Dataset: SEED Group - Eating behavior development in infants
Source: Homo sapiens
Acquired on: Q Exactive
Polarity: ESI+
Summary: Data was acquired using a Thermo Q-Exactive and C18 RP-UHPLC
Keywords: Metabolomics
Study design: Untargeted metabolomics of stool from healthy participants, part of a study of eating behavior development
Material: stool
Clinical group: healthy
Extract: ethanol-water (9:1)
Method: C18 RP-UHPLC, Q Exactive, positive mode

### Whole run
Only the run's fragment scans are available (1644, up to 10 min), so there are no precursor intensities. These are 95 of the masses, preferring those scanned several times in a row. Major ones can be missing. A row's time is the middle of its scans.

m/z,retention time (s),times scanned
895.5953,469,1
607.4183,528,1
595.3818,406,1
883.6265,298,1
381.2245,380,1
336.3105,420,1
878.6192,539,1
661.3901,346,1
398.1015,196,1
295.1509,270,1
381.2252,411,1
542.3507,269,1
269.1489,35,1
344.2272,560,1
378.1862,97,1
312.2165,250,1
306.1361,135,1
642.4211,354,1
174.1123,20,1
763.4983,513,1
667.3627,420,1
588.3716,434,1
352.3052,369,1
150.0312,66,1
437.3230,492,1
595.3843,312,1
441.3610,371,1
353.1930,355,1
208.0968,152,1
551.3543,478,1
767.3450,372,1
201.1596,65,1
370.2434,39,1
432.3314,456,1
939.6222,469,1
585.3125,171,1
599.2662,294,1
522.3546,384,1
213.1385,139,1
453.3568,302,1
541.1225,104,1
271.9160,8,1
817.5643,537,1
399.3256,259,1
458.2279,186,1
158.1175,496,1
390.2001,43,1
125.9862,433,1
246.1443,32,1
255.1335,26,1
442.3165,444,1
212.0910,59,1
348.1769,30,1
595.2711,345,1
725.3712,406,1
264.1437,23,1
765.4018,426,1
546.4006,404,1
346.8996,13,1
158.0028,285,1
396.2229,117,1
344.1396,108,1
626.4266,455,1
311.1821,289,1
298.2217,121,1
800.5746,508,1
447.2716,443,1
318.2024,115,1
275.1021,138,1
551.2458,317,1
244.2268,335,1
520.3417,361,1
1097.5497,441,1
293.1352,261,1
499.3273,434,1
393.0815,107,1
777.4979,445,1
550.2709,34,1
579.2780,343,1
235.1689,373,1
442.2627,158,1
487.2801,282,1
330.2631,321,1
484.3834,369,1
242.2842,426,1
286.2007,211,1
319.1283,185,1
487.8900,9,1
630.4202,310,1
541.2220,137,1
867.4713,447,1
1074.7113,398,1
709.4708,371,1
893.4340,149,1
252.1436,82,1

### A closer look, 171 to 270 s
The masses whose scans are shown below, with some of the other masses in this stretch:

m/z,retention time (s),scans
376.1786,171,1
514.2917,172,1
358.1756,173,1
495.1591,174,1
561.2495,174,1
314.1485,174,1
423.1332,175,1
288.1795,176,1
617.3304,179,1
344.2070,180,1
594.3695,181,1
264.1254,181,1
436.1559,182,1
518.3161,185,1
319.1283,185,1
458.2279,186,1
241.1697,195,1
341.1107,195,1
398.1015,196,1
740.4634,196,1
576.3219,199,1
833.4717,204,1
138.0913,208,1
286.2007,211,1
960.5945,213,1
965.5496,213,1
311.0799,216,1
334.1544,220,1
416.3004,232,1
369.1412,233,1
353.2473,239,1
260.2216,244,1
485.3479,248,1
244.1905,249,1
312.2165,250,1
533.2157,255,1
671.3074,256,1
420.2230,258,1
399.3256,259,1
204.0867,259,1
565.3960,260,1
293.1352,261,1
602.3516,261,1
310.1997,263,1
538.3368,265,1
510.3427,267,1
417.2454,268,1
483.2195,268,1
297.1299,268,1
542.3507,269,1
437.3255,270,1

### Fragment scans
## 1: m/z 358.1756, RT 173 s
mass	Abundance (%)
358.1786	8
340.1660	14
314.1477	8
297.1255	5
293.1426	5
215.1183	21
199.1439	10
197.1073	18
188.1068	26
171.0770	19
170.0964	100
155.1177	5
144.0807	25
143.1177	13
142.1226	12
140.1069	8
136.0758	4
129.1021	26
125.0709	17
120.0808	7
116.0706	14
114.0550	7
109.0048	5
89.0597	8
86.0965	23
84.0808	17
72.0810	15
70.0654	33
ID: Tentative composition C19H24N3O4+. Confidence 0.59.
Peak formulas, by exact mass: 358.1786 C19H24N3O4+ (precursor); 340.1660 C19H22N3O3+ (loss of H2O); 215.1183 C13H15N2O+; 199.1439 C10H19N2O2+; 197.1073 C13H13N2+; 188.1068 C12H14NO+; 171.0770 C7H11N2O3+; 170.0964 C12H12N+; 155.1177 C8H15N2O+; 144.0807 C10H10N+; 143.1177 C7H15N2O+; 142.1226 C8H16NO+; 140.1069 C8H14NO+; 136.0758 C8H10NO+; 129.1021 C6H13N2O+; 125.0709 C6H9N2O+; 120.0808 C8H10N+; 116.0706 C5H10NO2+; 114.0550 C5H8NO2+; 86.0965 C5H12N+; 84.0808 C5H10N+; 72.0810 C4H10N+; 70.0654 C4H8N+

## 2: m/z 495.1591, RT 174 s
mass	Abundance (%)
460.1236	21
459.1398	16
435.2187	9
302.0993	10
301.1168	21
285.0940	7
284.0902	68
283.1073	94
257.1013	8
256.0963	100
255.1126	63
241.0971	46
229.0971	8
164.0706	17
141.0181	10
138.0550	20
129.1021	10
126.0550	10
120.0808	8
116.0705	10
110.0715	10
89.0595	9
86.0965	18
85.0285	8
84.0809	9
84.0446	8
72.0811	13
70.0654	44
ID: Tentative composition C22H27N2O11+. Confidence 0.54.
Peak formulas, by exact mass: 460.1236 C22H22NO10+ (loss of H2O + NH3); 459.1398 C22H23N2O9+ (loss of 2 H2O); 302.0993 C13H18O8+•; 283.1073 C16H15N2O3+; 256.0963 C15H14NO3+; 255.1126 C15H15N2O2+; 241.0971 C14H13N2O2+; 229.0971 C13H13N2O2+; 164.0706 C9H10NO2+; 141.0181 C6H5O4+; 138.0550 C7H8NO2+; 129.1021 C6H13N2O+; 126.0550 C6H8NO2+; 120.0808 C8H10N+; 116.0705 C5H10NO2+; 89.0595 C4H9O2+; 86.0965 C5H12N+; 85.0285 C4H5O2+; 84.0809 C5H10N+; 84.0446 C4H6NO+; 72.0811 C4H10N+; 70.0654 C4H8N+

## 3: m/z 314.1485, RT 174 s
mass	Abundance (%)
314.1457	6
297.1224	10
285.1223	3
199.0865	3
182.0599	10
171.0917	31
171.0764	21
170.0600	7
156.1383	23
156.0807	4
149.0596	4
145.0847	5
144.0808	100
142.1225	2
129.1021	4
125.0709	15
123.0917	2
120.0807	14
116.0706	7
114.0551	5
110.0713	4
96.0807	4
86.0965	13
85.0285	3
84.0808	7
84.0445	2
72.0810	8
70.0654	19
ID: Likely formula C17H19N3O3 ([M+H]+, ion C17H20N3O3+). Confidence 0.91.
Candidates for C17H19N3O3 [M+H]+, with the chance of each: O=C(O)C1CCCN1C(=O)C1Cc2c([nH]c3ccccc23)CN1 (in silico): 19%; none of these: 81%
Peak formulas, by exact mass: 297.1224 C17H17N2O3+ (loss of NH3); 182.0599 C12H8NO+; 171.0917 C11H11N2+; 171.0764 C7H11N2O3+; 170.0600 C11H8NO+; 144.0808 C10H10N+; 129.1021 C6H13N2O+; 125.0709 C6H9N2O+; 120.0807 C8H10N+; 116.0706 C5H10NO2+; 114.0551 C5H8NO2+; 86.0965 C5H12N+; 84.0808 C5H10N+; 72.0810 C4H10N+; 70.0654 C4H8N+

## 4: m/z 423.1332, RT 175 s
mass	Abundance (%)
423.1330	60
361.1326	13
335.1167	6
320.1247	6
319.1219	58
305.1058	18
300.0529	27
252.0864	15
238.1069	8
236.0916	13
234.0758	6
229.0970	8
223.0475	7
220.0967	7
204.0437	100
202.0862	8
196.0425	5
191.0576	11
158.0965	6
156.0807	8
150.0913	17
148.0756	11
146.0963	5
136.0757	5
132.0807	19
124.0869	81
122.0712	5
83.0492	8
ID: Likely formula C18H22N4O6S ([M+H]+, ion C18H23N4O6S+). Confidence 0.93. Class: Benzene and substituted derivatives.
Peak formulas, by exact mass: 423.1330 C18H23N4O6S+ (precursor); 361.1326 C17H21N4O3S+ (loss of CH2O3); 335.1167 C15H19N4O3S+ (loss of C3H4O3); 300.0529 C12H14NO6S+; 252.0864 C12H14NO5+; 238.1069 C12H16NO4+; 236.0916 C12H14NO4+; 234.0758 C12H12NO4+; 220.0967 C12H14NO3+; 202.0862 C12H12NO2+; 196.0425 C9H10NO2S+; 191.0576 C10H9NO3+•; 158.0965 C11H12N+; 156.0807 C11H10N+; 150.0913 C9H12NO+; 148.0756 C9H10NO+; 146.0963 C10H12N+; 136.0757 C8H10NO+; 132.0807 C9H10N+; 124.0869 C6H10N3+; 122.0712 C6H8N3+; 83.0492 C5H7O+

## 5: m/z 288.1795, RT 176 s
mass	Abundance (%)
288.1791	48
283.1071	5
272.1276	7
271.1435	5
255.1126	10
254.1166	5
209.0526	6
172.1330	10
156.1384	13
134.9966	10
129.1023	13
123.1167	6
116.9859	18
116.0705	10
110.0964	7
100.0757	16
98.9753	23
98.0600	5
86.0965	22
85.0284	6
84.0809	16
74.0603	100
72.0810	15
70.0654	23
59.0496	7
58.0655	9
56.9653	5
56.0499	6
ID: Likely formula C14H25NO5 ([M+H]+, ion C14H26NO5+). A better scan would help confirm this. Confidence 0.71.
Peak formulas, by exact mass: 288.1791 C14H26NO5+ (precursor); 172.1330 C9H18NO2+; 156.1384 C9H18NO+; 123.1167 C9H15+; 116.0705 C5H10NO2+; 110.0964 C7H12N+; 100.0757 C5H10NO+; 98.0600 C5H8NO+; 86.0965 C5H12N+; 85.0284 C4H5O2+; 84.0809 C5H10N+; 74.0603 C3H8NO+; 72.0810 C4H10N+; 70.0654 C4H8N+; 59.0496 C3H7O+; 58.0655 C3H8N+; 56.0499 C3H6N+

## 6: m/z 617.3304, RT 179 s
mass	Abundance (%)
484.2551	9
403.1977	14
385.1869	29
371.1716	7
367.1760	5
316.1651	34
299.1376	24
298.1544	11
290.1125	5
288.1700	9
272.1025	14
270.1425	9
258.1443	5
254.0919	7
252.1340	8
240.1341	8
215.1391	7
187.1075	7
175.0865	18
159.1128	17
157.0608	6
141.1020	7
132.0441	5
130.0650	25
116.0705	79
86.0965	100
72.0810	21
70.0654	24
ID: Likely formula C30H44N6O8 ([M+H]+, ion C30H45N6O8+). Confidence 0.93. Class: Carboxylic acids and derivatives.
Peak formulas, by exact mass: 484.2551 C25H34N5O5+; 403.1977 C20H27N4O5+; 371.1716 C19H23N4O4+; 316.1651 C17H22N3O3+; 299.1376 C15H17N5O2+•; 298.1544 C17H20N3O2+; 290.1125 C14H16N3O4+; 288.1700 C16H22N3O2+; 272.1025 C14H14N3O3+; 258.1443 C11H20N3O4+; 254.0919 C14H12N3O2+; 252.1340 C12H18N3O3+; 240.1341 C11H18N3O3+; 215.1391 C10H19N2O3+; 187.1075 C8H15N2O3+; 175.0865 C10H11N2O+; 159.1128 C7H15N2O2+; 157.0608 C6H9N2O3+; 141.1020 C7H13N2O+; 132.0441 C8H6NO+; 130.0650 C9H8N+; 116.0705 C5H10NO2+; 86.0965 C5H12N+; 72.0810 C4H10N+; 70.0654 C4H8N+

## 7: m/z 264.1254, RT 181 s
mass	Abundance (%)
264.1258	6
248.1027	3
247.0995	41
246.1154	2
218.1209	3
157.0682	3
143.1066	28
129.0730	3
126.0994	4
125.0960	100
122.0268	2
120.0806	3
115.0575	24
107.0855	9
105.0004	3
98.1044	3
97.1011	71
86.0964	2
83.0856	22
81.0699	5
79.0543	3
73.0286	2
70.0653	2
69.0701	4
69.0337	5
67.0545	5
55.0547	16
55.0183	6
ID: Ion formula C11H22NO4S+; adduct and structure open. Confidence 1.00. Class: Carboxylic acids and derivatives.
Peak formulas, by exact mass: 264.1258 C11H22NO4S+ (precursor); 247.0995 C11H19O4S+ (loss of NH3); 143.1066 C8H15O2+; 125.0960 C8H13O+; 115.0575 C6H11S+; 107.0855 C8H11+; 97.1011 C7H13+; 83.0856 C6H11+; 81.0699 C6H9+; 69.0337 C4H5O+; 67.0545 C5H7+; 55.0547 C4H7+; 55.0183 C3H3O+

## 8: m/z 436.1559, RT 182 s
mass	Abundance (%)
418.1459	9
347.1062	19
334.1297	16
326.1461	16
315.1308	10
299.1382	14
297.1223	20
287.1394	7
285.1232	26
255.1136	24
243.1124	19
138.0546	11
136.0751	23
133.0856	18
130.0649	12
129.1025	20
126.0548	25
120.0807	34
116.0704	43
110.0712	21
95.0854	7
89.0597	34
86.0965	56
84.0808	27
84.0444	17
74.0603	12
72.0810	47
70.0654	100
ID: Small ions: 130.0649 C9H8N+, 129.1025 C6H13N2O+, 126.0548 C6H8NO2+, 120.0807 C8H10N+, 116.0704 C5H10NO2+, 110.0712 C5H8N3+, 95.0854 C7H11+, 89.0597 C4H9O2+, 86.0965 C5H12N+, 84.0808 C5H10N+, 84.0444 C4H6NO+, 74.0603 C3H8NO+, 72.0810 C4H10N+, 70.0654 C4H8N+.

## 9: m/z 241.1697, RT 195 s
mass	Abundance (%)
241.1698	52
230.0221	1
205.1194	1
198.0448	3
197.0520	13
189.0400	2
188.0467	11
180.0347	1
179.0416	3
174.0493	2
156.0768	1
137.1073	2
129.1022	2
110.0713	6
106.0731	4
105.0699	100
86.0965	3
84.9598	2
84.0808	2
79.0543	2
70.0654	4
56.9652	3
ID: Tentative formulas, best first: C16H21N2+ 0.30. Small ions: 105.0699 C8H9+.

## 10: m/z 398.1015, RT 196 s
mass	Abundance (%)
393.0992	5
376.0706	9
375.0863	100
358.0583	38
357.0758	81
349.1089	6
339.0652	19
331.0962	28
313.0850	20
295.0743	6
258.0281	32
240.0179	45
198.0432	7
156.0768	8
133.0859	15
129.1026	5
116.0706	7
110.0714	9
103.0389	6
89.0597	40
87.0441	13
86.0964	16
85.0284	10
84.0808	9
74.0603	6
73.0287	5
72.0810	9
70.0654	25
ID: Small ions: 156.0768 C6H10N3O2+, 129.1026 C6H13N2O+, 116.0706 C5H10NO2+, 110.0714 C5H8N3+, 103.0389 C4H7O3+, 89.0597 C4H9O2+, 87.0441 C4H7O2+, 86.0964 C5H12N+, 85.0284 C4H5O2+, 84.0808 C5H10N+, 74.0603 C3H8NO+, 72.0810 C4H10N+, 70.0654 C4H8N+.

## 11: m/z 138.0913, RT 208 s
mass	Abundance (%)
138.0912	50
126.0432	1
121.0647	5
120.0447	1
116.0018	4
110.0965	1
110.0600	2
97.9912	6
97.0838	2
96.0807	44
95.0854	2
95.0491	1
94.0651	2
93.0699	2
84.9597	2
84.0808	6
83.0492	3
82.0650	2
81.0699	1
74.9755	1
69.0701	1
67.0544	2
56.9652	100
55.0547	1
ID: Ion formula C8H12NO+; adduct and structure open. Possibly formed in the source. Much of the strong signal is not assigned to this ion.

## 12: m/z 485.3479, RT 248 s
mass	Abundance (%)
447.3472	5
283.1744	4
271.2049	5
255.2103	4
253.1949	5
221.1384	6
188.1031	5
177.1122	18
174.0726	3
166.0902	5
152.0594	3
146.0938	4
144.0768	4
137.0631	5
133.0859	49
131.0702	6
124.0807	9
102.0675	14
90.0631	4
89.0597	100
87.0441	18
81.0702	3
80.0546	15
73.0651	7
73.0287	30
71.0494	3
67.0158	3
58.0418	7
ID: Tentative formulas, best first: C27H49O7+ 0.24. Small ions: 131.0702 C6H11O3+, 89.0597 C4H9O2+, 87.0441 C4H7O2+, 73.0651 C4H9O+, 73.0287 C3H5O2+.

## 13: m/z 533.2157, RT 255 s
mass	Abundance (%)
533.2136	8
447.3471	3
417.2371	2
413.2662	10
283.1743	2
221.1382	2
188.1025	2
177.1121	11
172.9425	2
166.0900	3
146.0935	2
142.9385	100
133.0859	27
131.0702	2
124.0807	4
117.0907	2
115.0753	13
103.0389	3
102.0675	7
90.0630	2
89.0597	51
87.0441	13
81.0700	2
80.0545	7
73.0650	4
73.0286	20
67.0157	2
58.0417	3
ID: Small ions: 115.0753 C6H11O2+, 89.0597 C4H9O2+, 87.0441 C4H7O2+, 73.0286 C3H5O2+.

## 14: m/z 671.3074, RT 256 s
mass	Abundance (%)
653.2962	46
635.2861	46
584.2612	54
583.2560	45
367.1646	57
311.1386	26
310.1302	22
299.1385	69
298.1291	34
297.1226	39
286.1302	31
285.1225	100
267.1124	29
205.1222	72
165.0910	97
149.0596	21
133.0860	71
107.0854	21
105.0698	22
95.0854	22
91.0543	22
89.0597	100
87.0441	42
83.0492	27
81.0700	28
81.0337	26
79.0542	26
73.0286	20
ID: Tentative formulas, best first: C37H43N4O8+ 0.22. Precursor loses H2O to 653.2962, 2 H2O to 635.2861. Small ions: 107.0854 C8H11+, 105.0698 C8H9+, 95.0854 C7H11+, 91.0543 C7H7+, 89.0597 C4H9O2+, 87.0441 C4H7O2+, 83.0492 C5H7O+, 81.0700 C6H9+, 81.0337 C5H5O+, 79.0542 C6H7+, 73.0286 C3H5O2+.

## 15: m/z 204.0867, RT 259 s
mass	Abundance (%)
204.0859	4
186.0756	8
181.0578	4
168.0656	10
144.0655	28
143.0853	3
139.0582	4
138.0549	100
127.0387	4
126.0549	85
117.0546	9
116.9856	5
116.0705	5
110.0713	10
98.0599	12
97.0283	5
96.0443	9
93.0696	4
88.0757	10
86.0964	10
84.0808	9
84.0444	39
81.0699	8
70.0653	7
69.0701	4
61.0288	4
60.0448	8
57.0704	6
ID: [M+H-H2O]+ of C8H15NO6; probably N-acetylglucosamine, CC(=O)NC1C(O)OC(CO)C(O)C1O or a near isomer. Confidence 0.76. Class: Organooxygen compounds.
Candidates for C8H15NO6 [M+H-H2O]+, with the chance of each: N-acetylglucosamine, CC(=O)NC1C(O)OC(CO)C(O)C1O: 26%; N-Acetyl-D-Mannosamine, CC(=O)NC(C=O)C(O)C(O)C(O)CO: 5%; none of these: 69%
Peak formulas, by exact mass: 204.0859 C8H14NO5+ (precursor); 186.0756 C8H12NO4+ (loss of H2O); 168.0656 C8H10NO3+ (loss of 2 H2O); 144.0655 C6H10NO3+ (loss of C2H4O2); 138.0549 C7H8NO2+; 126.0549 C6H8NO2+ (loss of C2H6O3); 117.0546 C5H9O3+ (loss of C3H5NO2); 116.0705 C5H10NO2+ (loss of C3H4O3); 98.0599 C5H8NO+; 97.0283 C5H5O2+; 96.0443 C5H6NO+; 88.0757 C4H10NO+; 86.0964 C5H12N+; 84.0808 C5H10N+; 84.0444 C4H6NO+; 81.0699 C6H9+; 70.0653 C4H8N+; 69.0701 C5H9+; 61.0288 C2H5O2+; 60.0448 C2H6NO+; 57.0704 C4H9+

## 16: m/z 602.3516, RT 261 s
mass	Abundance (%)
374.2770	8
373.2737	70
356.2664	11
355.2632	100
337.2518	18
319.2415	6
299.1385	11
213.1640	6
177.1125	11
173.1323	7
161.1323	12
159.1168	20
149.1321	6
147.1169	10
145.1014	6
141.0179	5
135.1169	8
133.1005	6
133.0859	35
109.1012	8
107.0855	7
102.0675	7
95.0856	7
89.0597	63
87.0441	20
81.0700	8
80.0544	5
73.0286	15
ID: Ion formula C30H52NO11+; adduct and structure open. Confidence 0.99. Class: Steroids and steroid derivatives.
Peak formulas, by exact mass: 373.2737 C24H37O3+; 319.2415 C24H31+; 213.1640 C16H21+; 177.1125 C8H17O4+; 173.1323 C13H17+; 161.1323 C12H17+; 159.1168 C12H15+; 149.1321 C11H17+; 147.1169 C11H15+; 145.1014 C11H13+; 141.0179 C6H5O4+; 135.1169 C10H15+; 109.1012 C8H13+; 107.0855 C8H11+; 95.0856 C7H11+; 89.0597 C4H9O2+; 87.0441 C4H7O2+; 81.0700 C6H9+; 73.0286 C3H5O2+

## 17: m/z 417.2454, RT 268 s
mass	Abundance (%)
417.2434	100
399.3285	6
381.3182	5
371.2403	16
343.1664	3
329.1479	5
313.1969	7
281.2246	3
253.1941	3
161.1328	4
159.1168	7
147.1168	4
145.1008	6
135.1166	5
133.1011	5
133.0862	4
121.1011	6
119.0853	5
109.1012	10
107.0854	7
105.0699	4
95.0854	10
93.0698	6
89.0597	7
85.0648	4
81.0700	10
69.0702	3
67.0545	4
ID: Precursor loses CH2O2 to 371.2403. Small ions: 161.1328 C12H17+, 159.1168 C12H15+, 147.1168 C11H15+, 145.1008 C11H13+, 135.1166 C10H15+, 121.1011 C9H13+, 119.0853 C9H11+, 109.1012 C8H13+, 107.0854 C8H11+, 105.0699 C8H9+, 95.0854 C7H11+, 93.0698 C7H9+, 89.0597 C4H9O2+, 85.0648 C5H9O+, 81.0700 C6H9+, 69.0702 C5H9+, 67.0545 C5H7+.

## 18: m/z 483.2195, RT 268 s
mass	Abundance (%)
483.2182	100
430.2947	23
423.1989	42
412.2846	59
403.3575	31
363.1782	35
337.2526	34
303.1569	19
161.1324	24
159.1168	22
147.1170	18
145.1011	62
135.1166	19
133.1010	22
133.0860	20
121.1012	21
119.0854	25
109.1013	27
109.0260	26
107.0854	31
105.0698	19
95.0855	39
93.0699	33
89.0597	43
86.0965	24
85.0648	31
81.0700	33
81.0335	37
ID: Precursor loses C2H4O2 to 423.1989, C6H12O6 to 303.1569. Small ions: 161.1324 C12H17+, 159.1168 C12H15+, 147.1170 C11H15+, 145.1011 C11H13+, 135.1166 C10H15+, 121.1012 C9H13+, 119.0854 C9H11+, 109.1013 C8H13+, 107.0854 C8H11+, 105.0698 C8H9+, 95.0855 C7H11+, 93.0699 C7H9+, 89.0597 C4H9O2+, 86.0965 C5H12N+, 85.0648 C5H9O+, 81.0700 C6H9+, 81.0335 C5H5O+.

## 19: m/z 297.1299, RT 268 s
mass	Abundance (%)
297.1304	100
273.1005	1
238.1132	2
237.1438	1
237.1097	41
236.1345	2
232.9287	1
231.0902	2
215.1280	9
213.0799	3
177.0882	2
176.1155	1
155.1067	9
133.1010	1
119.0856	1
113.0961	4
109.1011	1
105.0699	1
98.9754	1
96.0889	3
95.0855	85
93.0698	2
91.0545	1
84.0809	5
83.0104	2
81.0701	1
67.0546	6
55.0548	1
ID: Likely formula C13H22O6 ([M+Na]+, ion C13H22NaO6+). Confidence 0.87.
Candidates for C13H22O6 [M+Na]+, with the chance of each: (3,5-diacetyloxy-2,4-dimethylpentyl) acetate, CC(=O)OCC(C)C(OC(C)=O)C(C)COC(C)=O: 5%; 2,2-bis(acetyloxymethyl)pentyl acetate, CCCC(COC(C)=O)(COC(C)=O)COC(C)=O: 5%; 4,7-diacetyloxyheptyl acetate, CC(=O)OCCCC(CCCOC(C)=O)OC(C)=O: 4%; none of these: 86%
Peak formulas, by exact mass: 297.1304 C13H22NaO6+ (precursor); 237.1097 C11H18NaO4+ (loss of C2H4O2); 215.1280 C11H19O4+ (loss of C2H3NaO2); 155.1067 C9H15O2+; 113.0961 C7H13O+; 95.0855 C7H11+; 67.0546 C5H7+

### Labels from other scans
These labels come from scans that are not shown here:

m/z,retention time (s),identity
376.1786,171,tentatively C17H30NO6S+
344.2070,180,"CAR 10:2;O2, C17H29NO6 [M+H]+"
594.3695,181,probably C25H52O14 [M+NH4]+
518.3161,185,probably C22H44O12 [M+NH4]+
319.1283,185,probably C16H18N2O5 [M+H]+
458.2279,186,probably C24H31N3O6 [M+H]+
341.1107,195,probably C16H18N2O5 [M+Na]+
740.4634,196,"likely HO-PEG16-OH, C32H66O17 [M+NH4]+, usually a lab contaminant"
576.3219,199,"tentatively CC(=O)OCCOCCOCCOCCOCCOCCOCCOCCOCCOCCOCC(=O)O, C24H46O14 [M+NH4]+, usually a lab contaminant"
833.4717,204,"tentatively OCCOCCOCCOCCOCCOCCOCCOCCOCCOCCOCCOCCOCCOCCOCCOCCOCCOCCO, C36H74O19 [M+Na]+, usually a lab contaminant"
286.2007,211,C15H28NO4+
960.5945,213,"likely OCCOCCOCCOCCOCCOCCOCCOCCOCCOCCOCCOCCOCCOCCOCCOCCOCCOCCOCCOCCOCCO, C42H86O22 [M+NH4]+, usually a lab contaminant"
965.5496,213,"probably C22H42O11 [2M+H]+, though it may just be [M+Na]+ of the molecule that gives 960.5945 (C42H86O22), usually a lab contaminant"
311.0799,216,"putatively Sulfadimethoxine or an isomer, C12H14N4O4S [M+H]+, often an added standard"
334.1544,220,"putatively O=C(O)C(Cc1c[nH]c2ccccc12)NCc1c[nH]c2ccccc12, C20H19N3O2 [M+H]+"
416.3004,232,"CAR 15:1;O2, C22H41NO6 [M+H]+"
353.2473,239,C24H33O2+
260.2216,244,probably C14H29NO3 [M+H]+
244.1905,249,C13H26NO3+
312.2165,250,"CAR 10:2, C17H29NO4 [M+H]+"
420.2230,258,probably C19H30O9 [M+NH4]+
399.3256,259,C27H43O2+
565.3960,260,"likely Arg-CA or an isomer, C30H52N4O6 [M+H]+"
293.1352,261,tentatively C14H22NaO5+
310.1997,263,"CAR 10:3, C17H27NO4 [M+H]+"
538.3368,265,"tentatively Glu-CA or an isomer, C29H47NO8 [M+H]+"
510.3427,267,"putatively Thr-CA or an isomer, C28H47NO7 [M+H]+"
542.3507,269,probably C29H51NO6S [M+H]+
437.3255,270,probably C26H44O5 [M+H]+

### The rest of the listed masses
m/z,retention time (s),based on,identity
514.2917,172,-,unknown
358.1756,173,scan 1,tentatively C19H24N3O4+
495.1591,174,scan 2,tentatively C22H27N2O11+
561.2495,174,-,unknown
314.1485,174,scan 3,probably C17H19N3O3 [M+H]+
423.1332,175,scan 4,probably C18H22N4O6S [M+H]+
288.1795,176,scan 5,probably C14H25NO5 [M+H]+
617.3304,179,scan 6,probably C30H44N6O8 [M+H]+
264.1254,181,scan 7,C11H22NO4S+
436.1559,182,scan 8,unknown
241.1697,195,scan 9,unknown
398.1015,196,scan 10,unknown
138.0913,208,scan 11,probably C8H12NO+ (the spectrum may be mixed)
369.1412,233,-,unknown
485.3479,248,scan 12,unknown
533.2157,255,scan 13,unknown
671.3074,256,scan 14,unknown
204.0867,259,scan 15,"likely N-acetylglucosamine or an isomer, C8H15NO6 [M+H-H2O]+"
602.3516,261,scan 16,C30H52NO11+
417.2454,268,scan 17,unknown
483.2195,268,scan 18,unknown
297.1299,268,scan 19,probably C13H22O6 [M+Na]+